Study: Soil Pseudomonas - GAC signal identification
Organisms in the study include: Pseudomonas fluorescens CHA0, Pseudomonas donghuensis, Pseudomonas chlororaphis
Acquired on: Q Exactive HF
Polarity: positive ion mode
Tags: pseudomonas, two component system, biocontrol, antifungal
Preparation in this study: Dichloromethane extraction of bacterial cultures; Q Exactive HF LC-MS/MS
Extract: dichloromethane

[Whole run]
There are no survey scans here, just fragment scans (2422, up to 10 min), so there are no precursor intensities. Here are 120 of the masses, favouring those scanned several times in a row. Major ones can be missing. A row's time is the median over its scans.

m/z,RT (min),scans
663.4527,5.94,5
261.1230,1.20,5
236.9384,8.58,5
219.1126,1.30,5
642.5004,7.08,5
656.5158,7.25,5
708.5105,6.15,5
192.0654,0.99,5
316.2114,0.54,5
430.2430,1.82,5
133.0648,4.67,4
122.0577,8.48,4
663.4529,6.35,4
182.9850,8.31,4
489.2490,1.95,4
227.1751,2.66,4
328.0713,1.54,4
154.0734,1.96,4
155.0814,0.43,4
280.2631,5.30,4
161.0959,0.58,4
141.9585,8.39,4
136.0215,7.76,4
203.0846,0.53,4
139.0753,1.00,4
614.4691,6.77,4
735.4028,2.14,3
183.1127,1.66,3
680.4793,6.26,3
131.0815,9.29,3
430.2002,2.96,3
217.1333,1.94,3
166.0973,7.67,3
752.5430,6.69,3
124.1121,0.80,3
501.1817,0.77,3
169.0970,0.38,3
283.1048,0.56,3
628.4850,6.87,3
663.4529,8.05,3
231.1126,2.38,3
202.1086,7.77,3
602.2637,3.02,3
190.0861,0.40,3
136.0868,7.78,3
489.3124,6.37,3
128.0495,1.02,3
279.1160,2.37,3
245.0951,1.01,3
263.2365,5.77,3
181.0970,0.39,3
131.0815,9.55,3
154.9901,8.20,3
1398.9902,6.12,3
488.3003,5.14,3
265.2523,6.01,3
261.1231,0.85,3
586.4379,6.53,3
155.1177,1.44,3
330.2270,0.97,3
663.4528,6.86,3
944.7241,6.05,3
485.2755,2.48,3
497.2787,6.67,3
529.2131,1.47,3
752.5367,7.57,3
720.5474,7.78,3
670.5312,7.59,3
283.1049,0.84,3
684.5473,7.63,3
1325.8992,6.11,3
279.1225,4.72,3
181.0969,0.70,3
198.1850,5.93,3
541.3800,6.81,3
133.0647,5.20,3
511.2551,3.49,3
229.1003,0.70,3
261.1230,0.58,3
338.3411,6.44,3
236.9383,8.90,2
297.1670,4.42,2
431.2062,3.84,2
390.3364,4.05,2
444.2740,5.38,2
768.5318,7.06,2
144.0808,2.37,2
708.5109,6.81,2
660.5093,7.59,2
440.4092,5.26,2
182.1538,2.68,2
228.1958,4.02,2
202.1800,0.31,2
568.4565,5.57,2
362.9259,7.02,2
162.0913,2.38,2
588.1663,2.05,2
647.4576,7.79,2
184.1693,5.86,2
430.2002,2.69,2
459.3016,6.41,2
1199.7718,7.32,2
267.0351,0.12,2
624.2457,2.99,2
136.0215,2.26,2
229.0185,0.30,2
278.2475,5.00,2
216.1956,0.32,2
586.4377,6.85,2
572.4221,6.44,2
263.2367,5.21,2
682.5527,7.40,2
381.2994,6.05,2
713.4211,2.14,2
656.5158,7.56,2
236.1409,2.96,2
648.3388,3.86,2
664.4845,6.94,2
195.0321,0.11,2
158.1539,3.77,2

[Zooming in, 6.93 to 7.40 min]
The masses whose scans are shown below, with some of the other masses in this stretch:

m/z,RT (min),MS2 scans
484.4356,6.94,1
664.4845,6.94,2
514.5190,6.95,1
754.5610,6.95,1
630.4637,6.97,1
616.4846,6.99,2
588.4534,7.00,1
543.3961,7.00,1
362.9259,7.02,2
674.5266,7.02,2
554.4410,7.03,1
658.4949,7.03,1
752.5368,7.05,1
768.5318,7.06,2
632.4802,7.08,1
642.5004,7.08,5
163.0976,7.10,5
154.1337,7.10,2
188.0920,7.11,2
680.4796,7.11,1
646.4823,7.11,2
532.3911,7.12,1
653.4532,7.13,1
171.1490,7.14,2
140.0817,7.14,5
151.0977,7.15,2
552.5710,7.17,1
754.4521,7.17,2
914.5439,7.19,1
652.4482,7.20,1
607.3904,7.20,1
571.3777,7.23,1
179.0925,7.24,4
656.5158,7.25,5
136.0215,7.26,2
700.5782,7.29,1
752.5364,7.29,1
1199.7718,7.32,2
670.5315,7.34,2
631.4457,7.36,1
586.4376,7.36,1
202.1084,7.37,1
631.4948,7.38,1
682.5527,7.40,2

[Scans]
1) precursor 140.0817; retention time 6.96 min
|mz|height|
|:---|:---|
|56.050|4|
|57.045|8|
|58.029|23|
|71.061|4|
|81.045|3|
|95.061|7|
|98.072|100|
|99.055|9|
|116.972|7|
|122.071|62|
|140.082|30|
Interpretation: Likely formula C6H9N3O ([M+H]+, ion C6H10N3O+). Estimated probability 0.99. Likely class: Organonitrogen compounds.
Peak formulas, by exact mass: 140.082 = C6H10N3O+ (precursor) | 122.071 = C6H8N3+ (loss of H2O) | 99.055 = C4H7N2O+ (loss of C2H3N) | 98.072 = C4H8N3+ (loss of C2H2O) | 95.061 = C5H7N2+ (loss of CH3NO) | 71.061 = C3H7N2+ (loss of C3H3NO) | 58.029 = C2H4NO+ (loss of C4H6N2) | 57.045 = C2H5N2+ (loss of C4H5NO) | 56.050 = C3H6N+ (loss of C3H4N2O)
Structure candidates for C6H9N3O [M+H]+, most likely first: N-(1-methylpyrazol-4-yl)acetamide, CC(=O)Nc1cnn(C)c1, p=0.07 | N-(2-methyl-1H-imidazol-5-yl)acetamide, CC(=O)Nc1cnc(C)[nH]1, p=0.06 | not listed, p=0.87

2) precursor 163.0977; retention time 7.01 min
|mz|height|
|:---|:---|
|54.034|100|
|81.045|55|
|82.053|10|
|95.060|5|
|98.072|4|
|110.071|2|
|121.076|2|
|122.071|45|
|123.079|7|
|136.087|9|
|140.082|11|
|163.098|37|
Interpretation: Composition C8H11N4+; not identified further. Estimated probability 1.00.
Peak formulas, by exact mass: 163.098 = C8H11N4+ (precursor) | 136.087 = C7H10N3+ (loss of HCN) | 122.071 = C6H8N3+ (loss of C2H3N) | 95.060 = C5H7N2+ (loss of C3H4N2) | 81.045 = C4H5N2+ (loss of C4H6N2) | 54.034 = C3H4N+ (loss of C5H7N3)

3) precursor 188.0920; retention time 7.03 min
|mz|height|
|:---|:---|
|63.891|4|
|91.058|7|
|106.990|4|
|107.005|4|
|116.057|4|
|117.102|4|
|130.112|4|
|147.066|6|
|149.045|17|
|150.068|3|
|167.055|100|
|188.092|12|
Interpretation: Likely siloxane background ion. Estimated probability 0.95.

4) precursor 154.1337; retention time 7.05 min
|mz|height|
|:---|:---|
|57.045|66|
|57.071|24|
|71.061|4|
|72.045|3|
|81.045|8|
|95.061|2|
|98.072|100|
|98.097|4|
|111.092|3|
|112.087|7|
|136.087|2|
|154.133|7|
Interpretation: Likely formula C8H15N3 ([M+H]+, ion C8H16N3+). Estimated probability 0.95.
Peak formulas, by exact mass: 154.133 = C8H16N3+ (precursor) | 112.087 = C5H10N3+ (loss of C3H6) | 98.097 = C6H12N+ (loss of C2H4N2) | 98.072 = C4H8N3+ (loss of C4H8) | 81.045 = C4H5N2+ (loss of C4H11N) | 57.071 = C4H9+ (loss of C4H7N3) | 57.045 = C2H5N2+ (loss of C6H11N)

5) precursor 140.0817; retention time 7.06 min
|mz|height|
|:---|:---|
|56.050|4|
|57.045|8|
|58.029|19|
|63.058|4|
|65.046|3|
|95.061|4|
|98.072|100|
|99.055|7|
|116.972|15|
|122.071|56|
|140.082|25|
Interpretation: Likely formula C6H9N3O ([M+H]+, ion C6H10N3O+). Estimated probability 0.98. Likely class: Organonitrogen compounds.
Peak formulas, by exact mass: 140.082 = C6H10N3O+ (precursor) | 122.071 = C6H8N3+ (loss of H2O) | 99.055 = C4H7N2O+ (loss of C2H3N) | 98.072 = C4H8N3+ (loss of C2H2O) | 95.061 = C5H7N2+ (loss of CH3NO) | 58.029 = C2H4NO+ (loss of C4H6N2) | 57.045 = C2H5N2+ (loss of C4H5NO)
Structure candidates for C6H9N3O [M+H]+, most likely first: N-(1-methylpyrazol-4-yl)acetamide, CC(=O)Nc1cnn(C)c1, p=0.07 | N-(2-methyl-1H-imidazol-5-yl)acetamide, CC(=O)Nc1cnc(C)[nH]1, p=0.06 | not listed, p=0.87

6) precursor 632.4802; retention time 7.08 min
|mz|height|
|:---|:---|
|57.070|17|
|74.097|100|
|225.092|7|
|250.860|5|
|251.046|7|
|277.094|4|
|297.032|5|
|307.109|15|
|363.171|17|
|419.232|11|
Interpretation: By mass alone: 74.097 C4H12N+, 57.070 C4H9+.

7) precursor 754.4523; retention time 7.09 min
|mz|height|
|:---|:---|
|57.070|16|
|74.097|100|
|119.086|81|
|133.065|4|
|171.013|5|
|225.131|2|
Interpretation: Formula candidates: C43H64NO10+, score 0.63. The first would be C43H63NO10 as [M+H]+. Assuming C43H64NO10+: fragment formulas: 133.065 C9H9O+, 119.086 C9H11+, 74.097 C4H12N+, 57.070 C4H9+.

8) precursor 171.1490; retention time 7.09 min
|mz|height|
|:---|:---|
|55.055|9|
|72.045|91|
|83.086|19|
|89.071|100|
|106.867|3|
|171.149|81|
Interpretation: Likely formula C9H18N2O ([M+H]+, ion C9H19N2O+). Estimated probability 0.91.
Peak formulas, by exact mass: 171.149 = C9H19N2O+ (precursor) | 89.071 = C3H9N2O+ (loss of C6H10) | 83.086 = C6H11+ (loss of C3H8N2O) | 72.045 = C3H6NO+ (loss of C6H13N) | 55.055 = C4H7+ (loss of C5H12N2O)
Structure candidates for C9H18N2O [M+H]+, most likely first: 3-Cyclohexyl-1,1-dimethylurea, CN(C)C(=O)NC1CCCCC1, p=0.28 | not listed, p=0.72

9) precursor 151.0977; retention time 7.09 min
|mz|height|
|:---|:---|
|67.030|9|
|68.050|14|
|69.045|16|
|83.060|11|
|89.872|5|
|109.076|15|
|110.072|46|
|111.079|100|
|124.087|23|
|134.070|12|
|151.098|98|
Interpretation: Composition C7H11N4+; not identified further. Estimated probability 1.00.
Peak formulas, by exact mass: 151.098 = C7H11N4+ (precursor) | 134.070 = C7H8N3+ (loss of NH3) | 124.087 = C6H10N3+ (loss of HCN) | 110.072 = C5H8N3+ (loss of C2H3N) | 109.076 = C6H9N2+ (loss of CH2N2) | 83.060 = C4H7N2+ (loss of C3H4N2) | 69.045 = C3H5N2+ (loss of C4H6N2) | 68.050 = C4H6N+ (loss of C3H5N3) | 67.030 = C3H3N2+ (loss of C4H8N2)

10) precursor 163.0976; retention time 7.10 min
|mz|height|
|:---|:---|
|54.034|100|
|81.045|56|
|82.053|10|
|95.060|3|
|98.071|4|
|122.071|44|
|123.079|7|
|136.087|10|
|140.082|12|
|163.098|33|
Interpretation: Composition C8H11N4+; not identified further. Estimated probability 1.00.
Peak formulas, by exact mass: 163.098 = C8H11N4+ (precursor) | 136.087 = C7H10N3+ (loss of HCN) | 122.071 = C6H8N3+ (loss of C2H3N) | 98.071 = C4H8N3+ (loss of C4H3N) | 81.045 = C4H5N2+ (loss of C4H6N2) | 54.034 = C3H4N+ (loss of C5H7N3)

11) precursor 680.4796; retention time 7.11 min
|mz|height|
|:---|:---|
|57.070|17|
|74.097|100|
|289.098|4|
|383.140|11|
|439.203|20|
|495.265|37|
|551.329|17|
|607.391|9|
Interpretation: Tentative composition C42H67NO4P+. Estimated probability 0.66.
Peak formulas, by exact mass: 607.391 = C38H56O4P+ (loss of C4H11N) | 551.329 = C34H48O4P+ (loss of C8H19N) | 495.265 = C30H40O4P+ (loss of C12H27N) | 439.203 = C26H32O4P+ | 57.070 = C4H9+

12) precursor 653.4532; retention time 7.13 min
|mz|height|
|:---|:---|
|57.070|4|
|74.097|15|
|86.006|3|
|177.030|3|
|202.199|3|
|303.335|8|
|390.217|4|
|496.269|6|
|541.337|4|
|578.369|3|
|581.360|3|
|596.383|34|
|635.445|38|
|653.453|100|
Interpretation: Neutral losses: H2O to 635.445. By mass alone: 74.097 C4H12N+, 57.070 C4H9+.

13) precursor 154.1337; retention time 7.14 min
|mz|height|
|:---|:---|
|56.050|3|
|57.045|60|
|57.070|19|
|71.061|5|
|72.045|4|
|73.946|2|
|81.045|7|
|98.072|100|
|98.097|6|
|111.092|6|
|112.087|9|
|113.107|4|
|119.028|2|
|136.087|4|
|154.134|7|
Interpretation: Likely formula C8H15N3 ([M+H]+, ion C8H16N3+). Estimated probability 0.95.
Peak formulas, by exact mass: 154.134 = C8H16N3+ (precursor) | 112.087 = C5H10N3+ (loss of C3H6) | 111.092 = C6H11N2+ (loss of C2H5N) | 98.097 = C6H12N+ (loss of C2H4N2) | 98.072 = C4H8N3+ (loss of C4H8) | 81.045 = C4H5N2+ (loss of C4H11N) | 71.061 = C3H7N2+ (loss of C5H9N) | 57.070 = C4H9+ (loss of C4H7N3) | 57.045 = C2H5N2+ (loss of C6H11N)

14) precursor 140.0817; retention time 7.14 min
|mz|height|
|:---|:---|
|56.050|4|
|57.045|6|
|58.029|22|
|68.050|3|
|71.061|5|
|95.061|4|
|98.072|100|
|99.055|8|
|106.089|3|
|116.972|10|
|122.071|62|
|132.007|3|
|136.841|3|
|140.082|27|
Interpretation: Likely formula C6H9N3O ([M+H]+, ion C6H10N3O+). Estimated probability 0.98.
Peak formulas, by exact mass: 140.082 = C6H10N3O+ (precursor) | 122.071 = C6H8N3+ (loss of H2O) | 99.055 = C4H7N2O+ (loss of C2H3N) | 98.072 = C4H8N3+ (loss of C2H2O) | 71.061 = C3H7N2+ (loss of C3H3NO) | 58.029 = C2H4NO+ (loss of C4H6N2) | 57.045 = C2H5N2+ (loss of C4H5NO)
Structure candidates for C6H9N3O [M+H]+, most likely first: N-(1-methylpyrazol-4-yl)acetamide, CC(=O)Nc1cnn(C)c1, p=0.07 | N-(2-methyl-1H-imidazol-5-yl)acetamide, CC(=O)Nc1cnc(C)[nH]1, p=0.06 | not listed, p=0.87

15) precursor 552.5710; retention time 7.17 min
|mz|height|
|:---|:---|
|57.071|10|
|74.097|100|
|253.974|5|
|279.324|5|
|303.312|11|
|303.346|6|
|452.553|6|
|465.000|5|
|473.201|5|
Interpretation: Formula candidates: C36H74NO2+, score 0.52. The first would be C36H73NO2 as [M+H]+. Assuming C36H74NO2+: fragments: 74.097 C4H12N+, 57.071 C4H9+.

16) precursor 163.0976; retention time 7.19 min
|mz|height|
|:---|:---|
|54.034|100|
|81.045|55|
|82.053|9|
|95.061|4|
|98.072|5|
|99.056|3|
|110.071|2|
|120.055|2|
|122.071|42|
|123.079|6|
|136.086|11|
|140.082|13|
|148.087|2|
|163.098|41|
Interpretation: Composition C8H11N4+; not identified further. Estimated probability 1.00.
Peak formulas, by exact mass: 163.098 = C8H11N4+ (precursor) | 136.086 = C7H10N3+ (loss of HCN) | 122.071 = C6H8N3+ (loss of C2H3N) | 98.072 = C4H8N3+ (loss of C4H3N) | 81.045 = C4H5N2+ (loss of C4H6N2) | 54.034 = C3H4N+ (loss of C5H7N3)

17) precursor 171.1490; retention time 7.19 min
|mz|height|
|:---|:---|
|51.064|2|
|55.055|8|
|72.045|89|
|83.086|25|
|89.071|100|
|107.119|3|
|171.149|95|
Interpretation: Likely formula C9H18N2O ([M+H]+, ion C9H19N2O+). Estimated probability 0.90.
Peak formulas, by exact mass: 171.149 = C9H19N2O+ (precursor) | 89.071 = C3H9N2O+ (loss of C6H10) | 83.086 = C6H11+ (loss of C3H8N2O) | 72.045 = C3H6NO+ (loss of C6H13N) | 55.055 = C4H7+ (loss of C5H12N2O)
Structure candidates for C9H18N2O [M+H]+, most likely first: 3-Cyclohexyl-1,1-dimethylurea, CN(C)C(=O)NC1CCCCC1, p=0.28 | not listed, p=0.72

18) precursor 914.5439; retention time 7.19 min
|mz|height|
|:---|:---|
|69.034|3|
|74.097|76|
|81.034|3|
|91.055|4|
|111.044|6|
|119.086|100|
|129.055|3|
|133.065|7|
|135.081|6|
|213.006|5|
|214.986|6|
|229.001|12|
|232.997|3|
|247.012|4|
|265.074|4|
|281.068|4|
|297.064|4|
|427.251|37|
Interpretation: By mass alone: 135.081 C9H11O+, 119.086 C9H11+, 111.044 C6H7O2+, 74.097 C4H12N+.

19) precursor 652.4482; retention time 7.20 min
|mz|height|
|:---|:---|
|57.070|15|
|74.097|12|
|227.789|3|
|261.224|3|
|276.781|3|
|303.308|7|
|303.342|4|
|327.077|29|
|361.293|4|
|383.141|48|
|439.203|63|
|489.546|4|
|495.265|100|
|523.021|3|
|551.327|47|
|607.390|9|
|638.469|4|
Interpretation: By mass alone: 74.097 C4H12N+, 57.070 C4H9+.

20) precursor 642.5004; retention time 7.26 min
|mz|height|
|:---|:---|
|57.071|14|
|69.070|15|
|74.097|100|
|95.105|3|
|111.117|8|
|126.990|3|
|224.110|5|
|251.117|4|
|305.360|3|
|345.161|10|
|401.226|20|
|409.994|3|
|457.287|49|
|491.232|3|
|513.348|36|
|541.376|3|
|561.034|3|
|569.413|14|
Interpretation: Formula candidates: C40H69NO3P+, score 0.17. By mass alone: 111.117 C8H15+, 74.097 C4H12N+, 69.070 C5H9+.

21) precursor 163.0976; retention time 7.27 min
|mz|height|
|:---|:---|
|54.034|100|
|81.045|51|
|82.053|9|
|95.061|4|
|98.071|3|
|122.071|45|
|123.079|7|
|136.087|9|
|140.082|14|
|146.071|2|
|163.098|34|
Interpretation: Composition C8H11N4+; not identified further. Estimated probability 1.00.
Peak formulas, by exact mass: 163.098 = C8H11N4+ (precursor) | 136.087 = C7H10N3+ (loss of HCN) | 122.071 = C6H8N3+ (loss of C2H3N) | 95.061 = C5H7N2+ (loss of C3H4N2) | 81.045 = C4H5N2+ (loss of C4H6N2) | 54.034 = C3H4N+ (loss of C5H7N3)

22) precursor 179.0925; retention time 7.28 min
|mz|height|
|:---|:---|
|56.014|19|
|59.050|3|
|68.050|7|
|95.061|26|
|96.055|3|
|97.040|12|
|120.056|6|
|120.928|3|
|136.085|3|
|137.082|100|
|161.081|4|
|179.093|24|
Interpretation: Composition C8H11N4O+; not identified further. Estimated probability 1.00.
Peak formulas, by exact mass: 179.093 = C8H11N4O+ (precursor) | 137.082 = C6H9N4+ (loss of C2H2O) | 120.056 = C6H6N3+ (loss of C2H5NO) | 97.040 = C4H5N2O+ (loss of C4H6N2) | 95.061 = C5H7N2+ (loss of C3H4N2O) | 68.050 = C4H6N+ (loss of C4H5N3O) | 56.014 = C2H2NO+ (loss of C6H9N3)

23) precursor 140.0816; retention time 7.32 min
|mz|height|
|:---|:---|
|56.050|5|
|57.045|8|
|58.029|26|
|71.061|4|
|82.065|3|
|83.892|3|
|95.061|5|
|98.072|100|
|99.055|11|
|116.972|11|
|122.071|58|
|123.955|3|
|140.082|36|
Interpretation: Composition C6H10N3O+; not identified further. Estimated probability 0.99.
Peak formulas, by exact mass: 140.082 = C6H10N3O+ (precursor) | 122.071 = C6H8N3+ (loss of H2O) | 99.055 = C4H7N2O+ (loss of C2H3N) | 98.072 = C4H8N3+ (loss of C2H2O) | 95.061 = C5H7N2+ (loss of CH3NO) | 58.029 = C2H4NO+ (loss of C4H6N2) | 57.045 = C2H5N2+ (loss of C4H5NO) | 56.050 = C3H6N+ (loss of C3H4N2O)

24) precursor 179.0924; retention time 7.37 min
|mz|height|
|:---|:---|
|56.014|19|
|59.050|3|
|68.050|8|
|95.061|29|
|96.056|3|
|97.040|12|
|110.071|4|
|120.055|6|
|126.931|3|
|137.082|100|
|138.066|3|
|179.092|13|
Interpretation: Likely formula C8H10N4O ([M+H]+, ion C8H11N4O+). Estimated probability 0.89.
Peak formulas, by exact mass: 179.092 = C8H11N4O+ (precursor) | 137.082 = C6H9N4+ (loss of C2H2O) | 120.055 = C6H6N3+ (loss of C2H5NO) | 110.071 = C5H8N3+ (loss of C3H3NO) | 97.040 = C4H5N2O+ (loss of C4H6N2) | 95.061 = C5H7N2+ (loss of C3H4N2O) | 68.050 = C4H6N+ (loss of C4H5N3O) | 56.014 = C2H2NO+ (loss of C6H9N3)

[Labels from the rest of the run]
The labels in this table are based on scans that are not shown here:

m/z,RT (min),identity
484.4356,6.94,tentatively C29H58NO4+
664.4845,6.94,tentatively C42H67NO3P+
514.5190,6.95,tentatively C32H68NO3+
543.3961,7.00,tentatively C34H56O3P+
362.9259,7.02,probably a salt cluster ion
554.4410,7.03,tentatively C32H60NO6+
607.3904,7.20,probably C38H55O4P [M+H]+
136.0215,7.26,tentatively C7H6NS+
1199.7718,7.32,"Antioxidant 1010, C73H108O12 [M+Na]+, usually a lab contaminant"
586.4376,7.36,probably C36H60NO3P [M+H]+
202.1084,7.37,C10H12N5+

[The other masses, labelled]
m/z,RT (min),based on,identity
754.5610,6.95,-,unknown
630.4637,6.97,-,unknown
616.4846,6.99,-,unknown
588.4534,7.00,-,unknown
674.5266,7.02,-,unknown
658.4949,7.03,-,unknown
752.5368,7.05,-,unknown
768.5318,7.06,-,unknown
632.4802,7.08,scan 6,unknown
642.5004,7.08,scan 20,unknown
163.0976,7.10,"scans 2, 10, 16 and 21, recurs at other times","C8H11N4+ (perhaps background, or a peak's tail)"
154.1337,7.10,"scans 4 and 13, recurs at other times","probably C8H15N3 [M+H]+ (perhaps background, or a peak's tail)"
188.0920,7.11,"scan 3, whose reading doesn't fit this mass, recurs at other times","unknown (perhaps background, or a peak's tail)"
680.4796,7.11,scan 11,tentatively C42H67NO4P+
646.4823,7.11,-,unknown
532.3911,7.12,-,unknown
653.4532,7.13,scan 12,unknown
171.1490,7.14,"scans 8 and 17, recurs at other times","probably C9H18N2O [M+H]+ (perhaps background, or a peak's tail)"
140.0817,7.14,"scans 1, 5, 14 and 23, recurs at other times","probably C6H9N3O [M+H]+ (perhaps background, or a peak's tail)"
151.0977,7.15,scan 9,C7H11N4+
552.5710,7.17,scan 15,unknown
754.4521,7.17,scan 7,unknown
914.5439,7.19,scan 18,unknown
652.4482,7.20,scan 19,unknown
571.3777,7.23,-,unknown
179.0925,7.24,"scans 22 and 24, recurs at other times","probably C8H10N4O [M+H]+ (perhaps background, or a peak's tail)"
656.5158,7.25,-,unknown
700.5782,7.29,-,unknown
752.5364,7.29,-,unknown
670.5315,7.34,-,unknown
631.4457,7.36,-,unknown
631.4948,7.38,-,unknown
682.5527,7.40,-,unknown